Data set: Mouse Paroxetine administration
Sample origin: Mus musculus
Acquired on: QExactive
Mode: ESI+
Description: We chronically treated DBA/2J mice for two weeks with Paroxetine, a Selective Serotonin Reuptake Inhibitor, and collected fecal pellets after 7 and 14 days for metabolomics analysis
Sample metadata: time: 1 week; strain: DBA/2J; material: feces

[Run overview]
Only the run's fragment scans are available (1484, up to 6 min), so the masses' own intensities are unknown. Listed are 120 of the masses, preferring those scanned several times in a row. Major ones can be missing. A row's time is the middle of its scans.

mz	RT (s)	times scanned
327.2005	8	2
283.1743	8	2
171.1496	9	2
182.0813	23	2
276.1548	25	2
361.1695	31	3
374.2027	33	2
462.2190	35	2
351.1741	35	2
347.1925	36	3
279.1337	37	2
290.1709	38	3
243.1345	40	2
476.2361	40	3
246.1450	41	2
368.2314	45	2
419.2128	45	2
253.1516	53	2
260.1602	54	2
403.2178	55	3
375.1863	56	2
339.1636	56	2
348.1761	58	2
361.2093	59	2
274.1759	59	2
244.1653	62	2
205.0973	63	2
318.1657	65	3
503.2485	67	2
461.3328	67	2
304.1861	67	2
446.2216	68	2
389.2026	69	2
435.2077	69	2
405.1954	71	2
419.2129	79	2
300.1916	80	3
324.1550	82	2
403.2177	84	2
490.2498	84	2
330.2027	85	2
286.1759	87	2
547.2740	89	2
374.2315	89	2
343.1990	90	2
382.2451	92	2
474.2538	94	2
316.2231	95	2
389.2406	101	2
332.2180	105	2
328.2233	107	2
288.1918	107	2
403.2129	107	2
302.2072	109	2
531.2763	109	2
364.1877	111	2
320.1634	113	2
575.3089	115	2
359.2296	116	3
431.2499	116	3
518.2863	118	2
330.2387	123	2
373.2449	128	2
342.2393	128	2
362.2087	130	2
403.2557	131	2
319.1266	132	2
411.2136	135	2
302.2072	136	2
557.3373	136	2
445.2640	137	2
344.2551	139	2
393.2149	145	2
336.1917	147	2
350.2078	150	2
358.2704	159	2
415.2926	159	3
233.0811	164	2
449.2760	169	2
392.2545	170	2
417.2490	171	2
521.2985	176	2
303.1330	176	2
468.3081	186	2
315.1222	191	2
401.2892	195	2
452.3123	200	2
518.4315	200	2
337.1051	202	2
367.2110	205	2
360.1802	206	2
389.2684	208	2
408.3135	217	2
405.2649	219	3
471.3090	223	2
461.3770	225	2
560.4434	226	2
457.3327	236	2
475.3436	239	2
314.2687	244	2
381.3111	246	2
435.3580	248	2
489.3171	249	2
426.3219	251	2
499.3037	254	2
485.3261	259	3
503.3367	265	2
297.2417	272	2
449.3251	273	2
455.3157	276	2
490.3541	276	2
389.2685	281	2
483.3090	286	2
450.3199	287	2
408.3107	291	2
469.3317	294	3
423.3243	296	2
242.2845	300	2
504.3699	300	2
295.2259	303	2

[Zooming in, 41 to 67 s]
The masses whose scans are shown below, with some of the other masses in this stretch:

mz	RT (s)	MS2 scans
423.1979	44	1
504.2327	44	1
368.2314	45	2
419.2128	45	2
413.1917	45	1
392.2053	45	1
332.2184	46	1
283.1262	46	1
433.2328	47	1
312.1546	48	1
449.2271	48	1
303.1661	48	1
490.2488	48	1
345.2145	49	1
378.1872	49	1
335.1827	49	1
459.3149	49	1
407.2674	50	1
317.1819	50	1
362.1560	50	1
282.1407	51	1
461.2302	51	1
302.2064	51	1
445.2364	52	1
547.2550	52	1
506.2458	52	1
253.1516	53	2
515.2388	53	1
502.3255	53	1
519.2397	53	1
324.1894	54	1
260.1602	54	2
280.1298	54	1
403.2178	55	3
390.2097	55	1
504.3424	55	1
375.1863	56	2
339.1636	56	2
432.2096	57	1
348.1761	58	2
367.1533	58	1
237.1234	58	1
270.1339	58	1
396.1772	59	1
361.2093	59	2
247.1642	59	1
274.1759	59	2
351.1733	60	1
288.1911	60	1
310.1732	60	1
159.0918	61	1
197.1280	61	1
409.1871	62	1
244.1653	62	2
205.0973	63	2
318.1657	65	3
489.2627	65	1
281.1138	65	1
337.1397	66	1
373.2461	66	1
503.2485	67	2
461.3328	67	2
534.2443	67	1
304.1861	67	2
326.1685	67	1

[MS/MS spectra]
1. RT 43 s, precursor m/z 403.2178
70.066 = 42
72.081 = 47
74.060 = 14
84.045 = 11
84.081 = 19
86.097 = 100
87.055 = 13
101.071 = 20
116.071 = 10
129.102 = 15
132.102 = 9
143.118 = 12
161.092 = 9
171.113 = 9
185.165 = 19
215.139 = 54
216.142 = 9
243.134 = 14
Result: Small ions: 161.092 C6H13N2O3+, 143.118 C7H15N2O+, 132.102 C6H14NO2+, 116.071 C5H10NO2+, 101.071 C4H9N2O+, 87.055 C3H7N2O+, 86.097 C5H12N+, 84.081 C5H10N+, 84.045 C4H6NO+, 74.060 C3H8NO+, 72.081 C4H10N+, 70.066 C4H8N+. Commonly read as 86.097 (leucine or isoleucine immonium), 84.081 (lysine or pipecolate immonium), 70.066 (proline immonium), though other structures fit. No confident formula. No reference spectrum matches.

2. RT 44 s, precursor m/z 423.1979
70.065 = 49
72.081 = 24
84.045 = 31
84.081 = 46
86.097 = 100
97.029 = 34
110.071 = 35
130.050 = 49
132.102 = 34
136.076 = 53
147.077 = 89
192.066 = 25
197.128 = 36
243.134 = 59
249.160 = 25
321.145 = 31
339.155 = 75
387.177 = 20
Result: Likely formula C17H30N2O10 ([M+H]+, ion C17H31N2O10+). Estimated probability 0.88. Class: Carboxylic acids and derivatives.
Structure candidates for C17H30N2O10 [M+H]+, most likely first:
- CC(C)CC(NC(=O)C(CCC(=O)O)NCC(=O)C(O)C(O)C(O)CO)C(=O)O (in silico), p=6%
- N-Fructosyl isoleucylglutamate, CCC(C)C(NCC1(O)OCC(O)C(O)C1O)C(=O)NC(CCC(=O)O)C(=O)O, p=5%
- none of these, p=89%
Annotated peaks:
- m/z 387.177 C17H27N2O8+ (loss of 2 H2O)
- m/z 339.155 C16H23N2O6+
- m/z 321.145 C16H21N2O5+
- m/z 249.160 C14H21N2O2+
- m/z 243.134 C11H19N2O4+
- m/z 197.128 C10H17N2O2+
- m/z 192.066 C10H10NO3+
- m/z 147.077 C5H11N2O3+
- m/z 136.076 C8H10NO+
- m/z 132.102 C6H14NO2+
- m/z 130.050 C5H8NO3+
- m/z 97.029 C5H5O2+
- m/z 86.097 C5H12N+
- m/z 84.081 C5H10N+
- m/z 84.045 C4H6NO+
- m/z 72.081 C4H10N+
- m/z 70.065 C4H8N+

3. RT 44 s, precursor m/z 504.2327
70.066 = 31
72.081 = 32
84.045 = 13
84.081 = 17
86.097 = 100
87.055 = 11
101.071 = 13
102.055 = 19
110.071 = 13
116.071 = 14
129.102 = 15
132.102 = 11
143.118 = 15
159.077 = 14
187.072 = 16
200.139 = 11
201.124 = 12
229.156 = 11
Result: Likely formula C20H33N5O10 ([M+H]+, ion C20H34N5O10+). Estimated probability 0.72.
Annotated peaks:
- m/z 229.156 C11H21N2O3+
- m/z 201.124 C9H17N2O3+
- m/z 200.139 C9H18N3O2+
- m/z 187.072 C7H11N2O4+
- m/z 159.077 C6H11N2O3+
- m/z 143.118 C7H15N2O+
- m/z 132.102 C6H14NO2+
- m/z 116.071 C5H10NO2+
- m/z 110.071 C5H8N3+
- m/z 102.055 C4H8NO2+
- m/z 101.071 C4H9N2O+
- m/z 87.055 C3H7N2O+
- m/z 86.097 C5H12N+
- m/z 84.081 C5H10N+
- m/z 84.045 C4H6NO+
- m/z 72.081 C4H10N+
- m/z 70.066 C4H8N+

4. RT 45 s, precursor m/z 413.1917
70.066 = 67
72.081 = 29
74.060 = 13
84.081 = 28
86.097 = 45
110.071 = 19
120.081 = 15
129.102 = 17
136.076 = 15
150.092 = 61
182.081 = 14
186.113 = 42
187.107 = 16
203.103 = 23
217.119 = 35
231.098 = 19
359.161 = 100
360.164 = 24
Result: Neutral losses: 3 H2O to 359.161. Ranked ion formulas (unconfirmed): C19H29N2O8+ 0.87. If right, neutral C19H28N2O8, [M+H]+. Under C19H29N2O8+: peaks explained: 359.161 C19H23N2O5+, 231.098 C9H15N2O5+, 217.119 C9H17N2O4+, 203.103 C8H15N2O4+, 187.107 C8H15N2O3+, 186.113 C9H16NO3+, 182.081 C9H12NO3+, 150.092 C9H12NO+, 136.076 C8H10NO+, 86.097 C5H12N+, 84.081 C5H10N+, 74.060 C3H8NO+, 72.081 C4H10N+, 70.066 C4H8N+. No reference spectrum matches.

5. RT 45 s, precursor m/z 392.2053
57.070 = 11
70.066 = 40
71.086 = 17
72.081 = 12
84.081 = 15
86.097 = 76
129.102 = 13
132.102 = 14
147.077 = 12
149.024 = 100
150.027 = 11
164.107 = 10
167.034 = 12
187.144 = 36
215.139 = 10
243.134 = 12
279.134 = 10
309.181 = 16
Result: Small ions: 164.107 C10H14NO+, 147.077 C5H11N2O3+, 132.102 C6H14NO2+, 86.097 C5H12N+, 84.081 C5H10N+, 72.081 C4H10N+, 71.086 C5H11+, 70.066 C4H8N+, 57.070 C4H9+. Commonly read as 86.097 (leucine or isoleucine immonium), 84.081 (lysine or pipecolate immonium), 70.066 (proline immonium), though other structures fit. No confident formula. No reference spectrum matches.

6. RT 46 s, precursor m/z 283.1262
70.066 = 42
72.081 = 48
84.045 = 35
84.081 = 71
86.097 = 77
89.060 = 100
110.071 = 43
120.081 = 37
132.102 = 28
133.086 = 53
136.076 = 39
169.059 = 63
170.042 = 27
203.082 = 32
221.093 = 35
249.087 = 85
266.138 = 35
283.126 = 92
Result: Likely formula C11H20N2O5 ([M+Na]+, ion C11H20N2NaO5+). Estimated probability 0.89. Class: Carboxylic acids and derivatives.
Annotated peaks:
- m/z 283.126 C11H20N2NaO5+ precursor
- m/z 170.042 C5H9NNaO4+
- m/z 169.059 C5H10N2NaO3+
- m/z 136.076 C8H10NO+
- m/z 133.086 C6H13O3+
- m/z 132.102 C6H14NO2+
- m/z 89.060 C4H9O2+
- m/z 86.097 C5H12N+
- m/z 84.081 C5H10N+
- m/z 84.045 C4H6NO+
- m/z 72.081 C4H10N+
- m/z 70.066 C4H8N+

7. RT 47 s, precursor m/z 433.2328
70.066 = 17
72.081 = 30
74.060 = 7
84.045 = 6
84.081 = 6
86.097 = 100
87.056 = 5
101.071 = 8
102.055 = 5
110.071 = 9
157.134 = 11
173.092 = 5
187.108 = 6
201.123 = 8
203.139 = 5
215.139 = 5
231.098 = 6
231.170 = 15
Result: Ranked ion formulas (unconfirmed): C23H33N2O6+ 0.61. If right, neutral C23H32N2O6, [M+H]+. Under C23H33N2O6+: assigned product ions: 231.170 C11H23N2O3+, 231.098 C9H15N2O5+, 215.139 C10H19N2O3+, 203.139 C9H19N2O3+, 201.123 C9H17N2O3+, 187.108 C8H15N2O3+, 173.092 C7H13N2O3+, 157.134 C8H17N2O+, 102.055 C4H8NO2+, 101.071 C4H9N2O+, 87.056 C3H7N2O+, 86.097 C5H12N+, 84.081 C5H10N+, 84.045 C4H6NO+, 74.060 C3H8NO+, 72.081 C4H10N+, 70.066 C4H8N+. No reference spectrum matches.

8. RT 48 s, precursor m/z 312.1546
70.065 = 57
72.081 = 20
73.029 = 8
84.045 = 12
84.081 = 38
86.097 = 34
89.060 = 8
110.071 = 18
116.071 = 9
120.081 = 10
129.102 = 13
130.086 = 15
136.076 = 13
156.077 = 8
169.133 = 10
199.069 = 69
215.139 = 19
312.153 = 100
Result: Likely formula C12H23N3O5 ([M+Na]+, ion C12H23N3NaO5+). Estimated probability 0.78.
Annotated peaks:
- m/z 312.153 C12H23N3NaO5+ precursor
- m/z 215.139 C10H19N2O3+ (loss of C2H4NNaO2)
- m/z 199.069 C6H12N2NaO4+
- m/z 169.133 C9H17N2O+
- m/z 156.077 C6H10N3O2+
- m/z 136.076 C8H10NO+
- m/z 130.086 C6H12NO2+
- m/z 116.071 C5H10NO2+
- m/z 110.071 C5H8N3+
- m/z 89.060 C4H9O2+
- m/z 86.097 C5H12N+
- m/z 84.081 C5H10N+
- m/z 84.045 C4H6NO+
- m/z 73.029 C3H5O2+
- m/z 72.081 C4H10N+
- m/z 70.065 C4H8N+

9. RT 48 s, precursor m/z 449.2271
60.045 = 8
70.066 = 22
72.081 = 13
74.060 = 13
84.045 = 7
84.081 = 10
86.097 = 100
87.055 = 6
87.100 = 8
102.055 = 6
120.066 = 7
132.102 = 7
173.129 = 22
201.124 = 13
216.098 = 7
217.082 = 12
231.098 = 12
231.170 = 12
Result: Ion formula probably C18H33N4O9+. Estimated probability 0.59.
Annotated peaks:
- m/z 231.170 C11H23N2O3+
- m/z 231.098 C9H15N2O5+
- m/z 217.082 C8H13N2O5+
- m/z 216.098 C8H14N3O4+
- m/z 201.124 C9H17N2O3+
- m/z 173.129 C8H17N2O2+
- m/z 132.102 C6H14NO2+
- m/z 102.055 C4H8NO2+
- m/z 87.055 C3H7N2O+
- m/z 86.097 C5H12N+
- m/z 84.081 C5H10N+
- m/z 84.045 C4H6NO+
- m/z 74.060 C3H8NO+
- m/z 72.081 C4H10N+
- m/z 70.066 C4H8N+
- m/z 60.045 C2H6NO+

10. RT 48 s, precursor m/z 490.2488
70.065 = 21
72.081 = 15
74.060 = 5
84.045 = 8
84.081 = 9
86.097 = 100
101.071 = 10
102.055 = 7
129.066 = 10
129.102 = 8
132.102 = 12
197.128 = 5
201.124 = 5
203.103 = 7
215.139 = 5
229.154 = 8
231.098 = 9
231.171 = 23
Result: Small ions: 132.102 C6H14NO2+, 129.066 C5H9N2O2+, 102.055 C4H8NO2+, 101.071 C4H9N2O+, 86.097 C5H12N+, 84.081 C5H10N+, 84.045 C4H6NO+, 74.060 C3H8NO+, 72.081 C4H10N+, 70.065 C4H8N+. Commonly read as 86.097 (leucine or isoleucine immonium), 70.065 (proline immonium), though other structures fit. No confident formula. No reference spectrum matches.

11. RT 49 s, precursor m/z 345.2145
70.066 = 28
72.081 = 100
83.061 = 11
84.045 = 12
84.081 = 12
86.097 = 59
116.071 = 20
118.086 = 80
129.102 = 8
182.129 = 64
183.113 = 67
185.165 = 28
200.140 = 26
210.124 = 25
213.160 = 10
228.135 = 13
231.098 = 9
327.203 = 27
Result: [M+H]+ of C15H28N4O5; a weak lead is Gln-Val-Val, CC(C)C(NC(=O)C(NC(=O)C(N)CCC(N)=O)C(C)C)C(=O)O or something close to it. Estimated probability 0.51.
Structure candidates for C15H28N4O5 [M+H]+, most likely first:
- Gln-Val-Val, CC(C)C(NC(=O)C(NC(=O)C(N)CCC(N)=O)C(C)C)C(=O)O, p=39%
- none of these, p=61%
Annotated peaks:
- m/z 327.203 C15H27N4O4+ (loss of H2O)
- m/z 231.098 C9H15N2O5+
- m/z 228.135 C10H18N3O3+
- m/z 213.160 C11H21N2O2+
- m/z 210.124 C10H16N3O2+
- m/z 200.140 C9H18N3O2+
- m/z 185.165 C10H21N2O+
- m/z 183.113 C9H15N2O2+
- m/z 182.129 C9H16N3O+
- m/z 118.086 C5H12NO2+
- m/z 116.071 C5H10NO2+
- m/z 86.097 C5H12N+
- m/z 84.081 C5H10N+
- m/z 84.045 C4H6NO+
- m/z 83.061 C4H7N2+
- m/z 72.081 C4H10N+
- m/z 70.066 C4H8N+

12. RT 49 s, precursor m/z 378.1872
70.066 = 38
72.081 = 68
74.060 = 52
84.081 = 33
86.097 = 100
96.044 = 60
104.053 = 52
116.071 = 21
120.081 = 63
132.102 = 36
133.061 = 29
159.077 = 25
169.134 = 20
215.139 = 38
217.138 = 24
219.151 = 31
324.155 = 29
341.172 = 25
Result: Neutral losses: 3 H2O to 324.155. Small ions: 159.077 C6H11N2O3+, 132.102 C6H14NO2+, 116.071 C5H10NO2+, 96.044 C5H6NO+, 86.097 C5H12N+, 84.081 C5H10N+, 74.060 C3H8NO+, 72.081 C4H10N+, 70.066 C4H8N+. Commonly read as 86.097 (leucine or isoleucine immonium), 84.081 (lysine or pipecolate immonium), 70.066 (proline immonium), though other structures fit. Ranked ion formulas (unconfirmed): C15H28N3O8+ 0.25. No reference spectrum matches.

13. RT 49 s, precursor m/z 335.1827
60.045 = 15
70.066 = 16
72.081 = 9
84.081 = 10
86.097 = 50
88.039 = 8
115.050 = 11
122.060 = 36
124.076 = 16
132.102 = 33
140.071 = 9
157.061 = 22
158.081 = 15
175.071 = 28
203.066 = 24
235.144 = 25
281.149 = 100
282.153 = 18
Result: Likely formula C14H26N2O7 ([M+H]+, ion C14H27N2O7+). Estimated probability 0.70.
Annotated peaks:
- m/z 281.149 C14H21N2O4+ (loss of 3 H2O)
- m/z 235.144 C13H19N2O2+
- m/z 203.066 C7H11N2O5+
- m/z 175.071 C6H11N2O4+
- m/z 158.081 C7H12NO3+
- m/z 157.061 C6H9N2O3+
- m/z 140.071 C7H10NO2+
- m/z 132.102 C6H14NO2+
- m/z 124.076 C7H10NO+
- m/z 122.060 C7H8NO+
- m/z 115.050 C4H7N2O2+
- m/z 88.039 C3H6NO2+
- m/z 86.097 C5H12N+
- m/z 84.081 C5H10N+
- m/z 72.081 C4H10N+
- m/z 70.066 C4H8N+
- m/z 60.045 C2H6NO+

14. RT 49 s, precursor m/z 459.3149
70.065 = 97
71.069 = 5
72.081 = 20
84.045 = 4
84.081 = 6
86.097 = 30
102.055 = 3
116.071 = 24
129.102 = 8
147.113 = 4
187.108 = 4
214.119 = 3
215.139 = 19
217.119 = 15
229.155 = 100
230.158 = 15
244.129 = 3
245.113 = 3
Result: Small ions: 116.071 C5H10NO2+, 86.097 C5H12N+, 84.081 C5H10N+, 72.081 C4H10N+, 70.065 C4H8N+. Commonly read as 86.097 (leucine or isoleucine immonium), 70.065 (proline immonium), though other structures fit. No confident formula. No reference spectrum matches.

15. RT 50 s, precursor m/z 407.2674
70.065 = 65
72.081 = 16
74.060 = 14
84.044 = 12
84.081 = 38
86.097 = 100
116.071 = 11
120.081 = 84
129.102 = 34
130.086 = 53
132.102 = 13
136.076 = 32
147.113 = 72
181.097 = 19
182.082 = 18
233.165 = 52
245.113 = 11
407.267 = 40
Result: Likely formula C21H34N4O4 ([M+H]+, ion C21H35N4O4+). Estimated probability 0.97. Class: Polypeptides.
Structure candidates for C21H34N4O4 [M+H]+, most likely first:
- phenylalanylleucyllysine, CC(C)CC(NC(=O)C(N)Cc1ccccc1)C(=O)NC(CCCCN)C(=O)O, p=19%
- FIK, CCC(C)C(NC(=O)C(N)Cc1ccccc1)C(=O)NC(CCCCN)C(=O)O, p=13%
- leucylphenylalanyllysine, CC(C)CC(N)C(=O)NC(Cc1ccccc1)C(=O)NC(CCCCN)C(=O)O, p=3%
- none of these, p=65%
Annotated peaks:
- m/z 407.267 C21H35N4O4+ precursor
- m/z 233.165 C14H21N2O+
- m/z 182.082 C9H12NO3+
- m/z 181.097 C9H13N2O2+
- m/z 147.113 C6H15N2O2+
- m/z 136.076 C8H10NO+
- m/z 132.102 C6H14NO2+
- m/z 130.086 C6H12NO2+
- m/z 116.071 C5H10NO2+
- m/z 86.097 C5H12N+
- m/z 84.081 C5H10N+
- m/z 84.044 C4H6NO+
- m/z 74.060 C3H8NO+
- m/z 72.081 C4H10N+
- m/z 70.065 C4H8N+

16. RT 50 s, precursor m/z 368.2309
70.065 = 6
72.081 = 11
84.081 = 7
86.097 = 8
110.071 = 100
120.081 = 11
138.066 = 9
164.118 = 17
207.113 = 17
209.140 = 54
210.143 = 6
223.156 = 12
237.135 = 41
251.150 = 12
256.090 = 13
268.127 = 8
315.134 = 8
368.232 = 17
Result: Likely formula C17H29N5O4 ([M+H]+, ion C17H30N5O4+). Estimated probability 0.98.
Structure candidates for C17H29N5O4 [M+H]+, most likely first:
- CCC(C)C(NC(=O)C(NC(=O)C(N)Cc1cnc[nH]1)C(C)C)C(=O)O, p=17%
- CC(C)CC(NC(=O)C(NC(=O)C(N)Cc1cnc[nH]1)C(C)C)C(=O)O, p=6%
- none of these, p=77%
Annotated peaks:
- m/z 368.232 C17H30N5O4+ precursor
- m/z 251.150 C12H19N4O2+
- m/z 237.135 C11H17N4O2+
- m/z 223.156 C11H19N4O+
- m/z 209.140 C10H17N4O+
- m/z 207.113 C11H15N2O2+
- m/z 164.118 C9H14N3+
- m/z 138.066 C6H8N3O+
- m/z 110.071 C5H8N3+
- m/z 86.097 C5H12N+
- m/z 84.081 C5H10N+
- m/z 72.081 C4H10N+
- m/z 70.065 C4H8N+

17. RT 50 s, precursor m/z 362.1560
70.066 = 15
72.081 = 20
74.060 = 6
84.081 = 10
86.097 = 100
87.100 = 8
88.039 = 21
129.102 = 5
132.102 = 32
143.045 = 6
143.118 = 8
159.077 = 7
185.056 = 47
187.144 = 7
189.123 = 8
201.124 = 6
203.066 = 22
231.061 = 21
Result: Likely formula C14H23N3O8 ([M+H]+, ion C14H24N3O8+). Estimated probability 0.99. Class: Polypeptides.
Structure candidates for C14H23N3O8 [M+H]+, most likely first:
- Asp-Asp-Leu, CC(C)CC(NC(=O)C(CC(=O)O)NC(=O)C(N)CC(=O)O)C(=O)O, p=6%
- Asp-Asp-Ile, CCC(C)C(NC(=O)C(CC(=O)O)NC(=O)C(N)CC(=O)O)C(=O)O, p=5%
- none of these, p=89%
Annotated peaks:
- m/z 231.061 C8H11N2O6+
- m/z 203.066 C7H11N2O5+
- m/z 201.124 C9H17N2O3+
- m/z 189.123 C8H17N2O3+
- m/z 187.144 C9H19N2O2+
- m/z 185.056 C7H9N2O4+
- m/z 159.077 C6H11N2O3+
- m/z 143.118 C7H15N2O+
- m/z 143.045 C5H7N2O3+
- m/z 132.102 C6H14NO2+
- m/z 88.039 C3H6NO2+
- m/z 86.097 C5H12N+
- m/z 84.081 C5H10N+
- m/z 74.060 C3H8NO+
- m/z 72.081 C4H10N+
- m/z 70.066 C4H8N+

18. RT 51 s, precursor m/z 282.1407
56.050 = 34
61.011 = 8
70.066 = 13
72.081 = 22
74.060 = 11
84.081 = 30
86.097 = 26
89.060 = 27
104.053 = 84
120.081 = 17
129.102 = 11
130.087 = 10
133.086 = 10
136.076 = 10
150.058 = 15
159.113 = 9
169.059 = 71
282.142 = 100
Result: Likely formula C11H21N3O4 ([M+Na]+, ion C11H21N3NaO4+). Estimated probability 0.78.
Annotated peaks:
- m/z 282.142 C11H21N3NaO4+ precursor
- m/z 169.059 C5H10N2NaO3+
- m/z 159.113 C7H15N2O2+
- m/z 136.076 C8H10NO+
- m/z 133.086 C6H13O3+
- m/z 130.087 C6H12NO2+
- m/z 89.060 C4H9O2+
- m/z 86.097 C5H12N+
- m/z 84.081 C5H10N+
- m/z 74.060 C3H8NO+
- m/z 72.081 C4H10N+
- m/z 70.066 C4H8N+
- m/z 56.050 C3H6N+

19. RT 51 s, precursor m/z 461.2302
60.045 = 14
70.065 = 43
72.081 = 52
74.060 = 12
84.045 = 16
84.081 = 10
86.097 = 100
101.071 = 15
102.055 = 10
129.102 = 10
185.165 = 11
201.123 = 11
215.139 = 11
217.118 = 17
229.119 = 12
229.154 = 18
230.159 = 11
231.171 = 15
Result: Small ions: 102.055 C4H8NO2+, 101.071 C4H9N2O+, 86.097 C5H12N+, 84.081 C5H10N+, 84.045 C4H6NO+, 74.060 C3H8NO+, 72.081 C4H10N+, 70.065 C4H8N+, 60.045 C2H6NO+. Commonly read as 86.097 (leucine or isoleucine immonium), 84.045 (glutamate or glutamine fragment), 70.065 (proline immonium), though other structures fit. No confident formula. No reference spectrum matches.

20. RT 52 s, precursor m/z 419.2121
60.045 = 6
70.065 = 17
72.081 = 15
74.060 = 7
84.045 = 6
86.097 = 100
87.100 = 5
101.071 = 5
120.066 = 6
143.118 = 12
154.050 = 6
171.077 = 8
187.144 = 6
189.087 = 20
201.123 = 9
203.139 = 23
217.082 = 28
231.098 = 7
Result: Ion formula probably C17H31N4O8+. Estimated probability 0.78.
Annotated peaks:
- m/z 231.098 C9H15N2O5+
- m/z 217.082 C8H13N2O5+
- m/z 203.139 C9H19N2O3+
- m/z 201.123 C9H17N2O3+
- m/z 189.087 C7H13N2O4+
- m/z 187.144 C9H19N2O2+
- m/z 171.077 C7H11N2O3+
- m/z 154.050 C7H8NO3+
- m/z 143.118 C7H15N2O+
- m/z 101.071 C4H9N2O+
- m/z 86.097 C5H12N+
- m/z 84.045 C4H6NO+
- m/z 74.060 C3H8NO+
- m/z 72.081 C4H10N+
- m/z 70.065 C4H8N+
- m/z 60.045 C2H6NO+

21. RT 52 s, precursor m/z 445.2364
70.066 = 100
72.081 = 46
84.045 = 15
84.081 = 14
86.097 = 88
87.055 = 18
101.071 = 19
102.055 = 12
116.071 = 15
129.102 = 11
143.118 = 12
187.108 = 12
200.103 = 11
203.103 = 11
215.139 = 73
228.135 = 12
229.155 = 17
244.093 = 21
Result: Ranked ion formulas (unconfirmed): C21H37N2O6S+ 0.57. If right, neutral C21H36N2O6S, [M+H]+. Under C21H37N2O6S+: assigned product ions: 229.155 C11H21N2O3+, 215.139 C10H19N2O3+, 203.103 C8H15N2O4+, 187.108 C8H15N2O3+, 143.118 C7H15N2O+, 116.071 C5H10NO2+, 102.055 C4H8NO2+, 101.071 C4H9N2O+, 87.055 C3H7N2O+, 86.097 C5H12N+, 84.081 C5H10N+, 84.045 C4H6NO+, 72.081 C4H10N+, 70.066 C4H8N+. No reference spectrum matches.

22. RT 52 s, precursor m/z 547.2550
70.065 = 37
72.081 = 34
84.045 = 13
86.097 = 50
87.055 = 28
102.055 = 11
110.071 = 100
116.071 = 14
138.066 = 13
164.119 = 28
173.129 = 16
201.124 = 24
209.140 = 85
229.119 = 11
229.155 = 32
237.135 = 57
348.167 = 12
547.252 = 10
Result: Small ions: 173.129 C8H17N2O2+, 138.066 C6H8N3O+, 116.071 C5H10NO2+, 110.071 C5H8N3+, 102.055 C4H8NO2+, 87.055 C3H7N2O+, 86.097 C5H12N+, 84.045 C4H6NO+, 72.081 C4H10N+, 70.065 C4H8N+. Commonly read as 110.071 (histidine immonium), 86.097 (leucine or isoleucine immonium), 70.065 (proline immonium), though other structures fit. No confident formula. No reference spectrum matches.

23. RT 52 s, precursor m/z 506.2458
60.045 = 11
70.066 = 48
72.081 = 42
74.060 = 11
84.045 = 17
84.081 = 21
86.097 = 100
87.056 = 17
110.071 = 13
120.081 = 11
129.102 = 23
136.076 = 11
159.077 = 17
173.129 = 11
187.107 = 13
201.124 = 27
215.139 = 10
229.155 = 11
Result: Small ions: 173.129 C8H17N2O2+, 136.076 C8H10NO+, 110.071 C5H8N3+, 87.056 C3H7N2O+, 86.097 C5H12N+, 84.081 C5H10N+, 84.045 C4H6NO+, 74.060 C3H8NO+, 72.081 C4H10N+, 70.066 C4H8N+, 60.045 C2H6NO+. Commonly read as 86.097 (leucine or isoleucine immonium), 84.081 (lysine or pipecolate immonium), 84.045 (glutamate or glutamine fragment), though other structures fit. No confident formula. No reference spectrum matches.

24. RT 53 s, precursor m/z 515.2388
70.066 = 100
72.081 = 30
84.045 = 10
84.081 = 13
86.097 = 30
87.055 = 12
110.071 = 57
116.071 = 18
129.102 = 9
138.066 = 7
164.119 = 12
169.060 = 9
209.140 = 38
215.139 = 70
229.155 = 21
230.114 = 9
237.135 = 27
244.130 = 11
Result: Small ions: 169.060 C7H9N2O3+, 138.066 C6H8N3O+, 116.071 C5H10NO2+, 110.071 C5H8N3+, 87.055 C3H7N2O+, 86.097 C5H12N+, 84.081 C5H10N+, 84.045 C4H6NO+, 72.081 C4H10N+, 70.066 C4H8N+. Commonly read as 110.071 (histidine immonium), 86.097 (leucine or isoleucine immonium), 70.066 (proline immonium), though other structures fit. No confident formula. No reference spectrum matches.

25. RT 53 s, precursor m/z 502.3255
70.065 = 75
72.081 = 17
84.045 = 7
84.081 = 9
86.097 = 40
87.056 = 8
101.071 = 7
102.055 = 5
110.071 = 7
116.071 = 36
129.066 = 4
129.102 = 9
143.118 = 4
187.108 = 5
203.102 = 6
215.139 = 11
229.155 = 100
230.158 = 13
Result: Small ions: 116.071 C5H10NO2+, 110.071 C5H8N3+, 102.055 C4H8NO2+, 101.071 C4H9N2O+, 87.056 C3H7N2O+, 86.097 C5H12N+, 84.081 C5H10N+, 84.045 C4H6NO+, 72.081 C4H10N+, 70.065 C4H8N+. Commonly read as 86.097 (leucine or isoleucine immonium), 70.065 (proline immonium), though other structures fit. No confident formula. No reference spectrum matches.

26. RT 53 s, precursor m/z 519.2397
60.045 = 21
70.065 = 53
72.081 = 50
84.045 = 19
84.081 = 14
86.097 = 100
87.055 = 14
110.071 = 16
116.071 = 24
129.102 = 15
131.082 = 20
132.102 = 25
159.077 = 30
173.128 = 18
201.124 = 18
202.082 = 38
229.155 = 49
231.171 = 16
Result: Small ions: 159.077 C6H11N2O3+, 132.102 C6H14NO2+, 131.082 C5H11N2O2+, 116.071 C5H10NO2+, 110.071 C5H8N3+, 87.055 C3H7N2O+, 86.097 C5H12N+, 84.081 C5H10N+, 84.045 C4H6NO+, 72.081 C4H10N+, 70.065 C4H8N+, 60.045 C2H6NO+. Commonly read as 110.071 (histidine immonium), 86.097 (leucine or isoleucine immonium), 84.045 (glutamate or glutamine fragment), though other structures fit. No confident formula. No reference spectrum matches.

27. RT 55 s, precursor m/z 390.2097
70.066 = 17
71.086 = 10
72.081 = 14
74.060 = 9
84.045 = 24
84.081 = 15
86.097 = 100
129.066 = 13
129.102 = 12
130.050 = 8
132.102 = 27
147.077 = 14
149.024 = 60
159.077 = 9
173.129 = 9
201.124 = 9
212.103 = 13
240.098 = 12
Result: Small ions: 173.129 C8H17N2O2+, 159.077 C6H11N2O3+, 147.077 C5H11N2O3+, 132.102 C6H14NO2+, 130.050 C5H8NO3+, 129.066 C5H9N2O2+, 86.097 C5H12N+, 84.081 C5H10N+, 84.045 C4H6NO+, 74.060 C3H8NO+, 72.081 C4H10N+, 71.086 C5H11+, 70.066 C4H8N+. Commonly read as 86.097 (leucine or isoleucine immonium), 84.081 (lysine or pipecolate immonium), 84.045 (glutamate or glutamine fragment), though other structures fit. No confident formula. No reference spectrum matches.

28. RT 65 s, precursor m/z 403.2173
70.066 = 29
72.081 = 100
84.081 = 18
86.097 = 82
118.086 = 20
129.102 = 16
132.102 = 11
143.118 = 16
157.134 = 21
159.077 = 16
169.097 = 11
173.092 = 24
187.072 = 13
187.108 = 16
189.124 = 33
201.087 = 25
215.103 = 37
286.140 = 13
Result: Likely formula C17H30N4O7 ([M+H]+, ion C17H31N4O7+). Estimated probability 0.90.
Annotated peaks:
- m/z 286.140 C12H20N3O5+
- m/z 215.103 C9H15N2O4+
- m/z 201.087 C8H13N2O4+
- m/z 189.124 C8H17N2O3+
- m/z 187.108 C8H15N2O3+
- m/z 187.072 C7H11N2O4+
- m/z 173.092 C7H13N2O3+
- m/z 169.097 C8H13N2O2+
- m/z 159.077 C6H11N2O3+
- m/z 157.134 C8H17N2O+
- m/z 143.118 C7H15N2O+
- m/z 132.102 C6H14NO2+
- m/z 118.086 C5H12NO2+
- m/z 86.097 C5H12N+
- m/z 84.081 C5H10N+
- m/z 72.081 C4H10N+
- m/z 70.066 C4H8N+

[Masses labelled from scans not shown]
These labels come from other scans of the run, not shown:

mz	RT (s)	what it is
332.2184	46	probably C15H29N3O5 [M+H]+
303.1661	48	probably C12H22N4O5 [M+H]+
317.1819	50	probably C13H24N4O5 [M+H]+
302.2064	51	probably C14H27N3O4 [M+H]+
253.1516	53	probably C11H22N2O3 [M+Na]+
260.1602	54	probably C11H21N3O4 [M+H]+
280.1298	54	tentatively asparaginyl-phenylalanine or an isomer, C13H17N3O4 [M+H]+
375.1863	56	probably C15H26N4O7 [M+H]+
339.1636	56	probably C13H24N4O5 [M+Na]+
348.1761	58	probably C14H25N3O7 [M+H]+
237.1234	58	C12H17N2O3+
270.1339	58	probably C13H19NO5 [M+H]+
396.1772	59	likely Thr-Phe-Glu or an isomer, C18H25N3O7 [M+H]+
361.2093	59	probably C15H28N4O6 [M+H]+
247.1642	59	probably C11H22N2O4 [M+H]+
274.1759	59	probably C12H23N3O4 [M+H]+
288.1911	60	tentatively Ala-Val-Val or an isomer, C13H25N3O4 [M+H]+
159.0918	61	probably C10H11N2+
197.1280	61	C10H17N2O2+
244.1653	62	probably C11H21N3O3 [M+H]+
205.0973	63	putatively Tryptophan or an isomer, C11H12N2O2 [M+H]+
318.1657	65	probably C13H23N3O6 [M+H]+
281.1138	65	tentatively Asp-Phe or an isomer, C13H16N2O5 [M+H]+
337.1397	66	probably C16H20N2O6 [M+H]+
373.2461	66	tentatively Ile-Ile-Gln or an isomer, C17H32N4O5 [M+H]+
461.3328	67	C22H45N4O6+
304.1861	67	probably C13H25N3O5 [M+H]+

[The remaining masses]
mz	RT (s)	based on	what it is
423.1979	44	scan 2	probably C17H30N2O10 [M+H]+
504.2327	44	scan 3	probably C20H33N5O10 [M+H]+
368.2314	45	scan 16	probably C17H29N5O4 [M+H]+
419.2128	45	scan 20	tentatively C17H31N4O8+
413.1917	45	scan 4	unlabelled
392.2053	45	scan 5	unlabelled
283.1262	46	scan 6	probably C11H20N2O5 [M+Na]+
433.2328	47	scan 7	unlabelled
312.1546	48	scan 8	probably C12H23N3O5 [M+Na]+
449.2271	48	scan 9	tentatively C18H33N4O9+
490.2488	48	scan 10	unlabelled
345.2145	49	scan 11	tentatively Gln-Val-Val or an isomer, C15H28N4O5 [M+H]+
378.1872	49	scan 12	unlabelled
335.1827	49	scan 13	probably C14H26N2O7 [M+H]+
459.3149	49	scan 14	unlabelled
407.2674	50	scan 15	probably C21H34N4O4 [M+H]+
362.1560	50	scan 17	probably C14H23N3O8 [M+H]+
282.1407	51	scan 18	probably C11H21N3O4 [M+Na]+
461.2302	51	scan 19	unlabelled
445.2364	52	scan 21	unlabelled
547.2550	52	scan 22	unlabelled
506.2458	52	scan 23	unlabelled
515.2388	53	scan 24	unlabelled
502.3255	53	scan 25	unlabelled
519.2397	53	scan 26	unlabelled
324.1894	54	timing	probably [M+Na]+ of the molecule that gives 302.2064 (C14H27N3O4)
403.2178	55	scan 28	probably C17H30N4O7 [M+H]+
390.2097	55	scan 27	unlabelled
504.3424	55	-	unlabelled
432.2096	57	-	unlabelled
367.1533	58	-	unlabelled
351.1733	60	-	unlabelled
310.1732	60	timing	probably [M+Na]+ of the molecule that gives 288.1911 (tentatively Ala-Val-Val or an isomer)
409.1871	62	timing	probably [2M+H]+ of the molecule that gives 205.0973 (putatively Tryptophan or an isomer)
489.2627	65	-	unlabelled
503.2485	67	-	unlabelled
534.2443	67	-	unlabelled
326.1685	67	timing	probably [M+Na]+ of the molecule that gives 304.1861 (C13H25N3O5)

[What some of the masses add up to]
- At 51 s, 2 masses probably come from one molecule, C14H27N3O4: 302.2064 [M+H]+ and 324.1894 [M+Na]+.
- At 60 s, 2 masses probably come from one molecule, tentatively Ala-Val-Val or an isomer (C13H25N3O4): 288.1911 [M+H]+ and 310.1732 [M+Na]+.
- At 63 s, 2 masses probably come from one molecule, putatively Tryptophan or an isomer (C11H12N2O2): 205.0973 [M+H]+ and 409.1871 [2M+H]+.
- At 67 s, 2 masses probably come from one molecule, C13H25N3O5: 304.1861 [M+H]+ and 326.1685 [M+Na]+.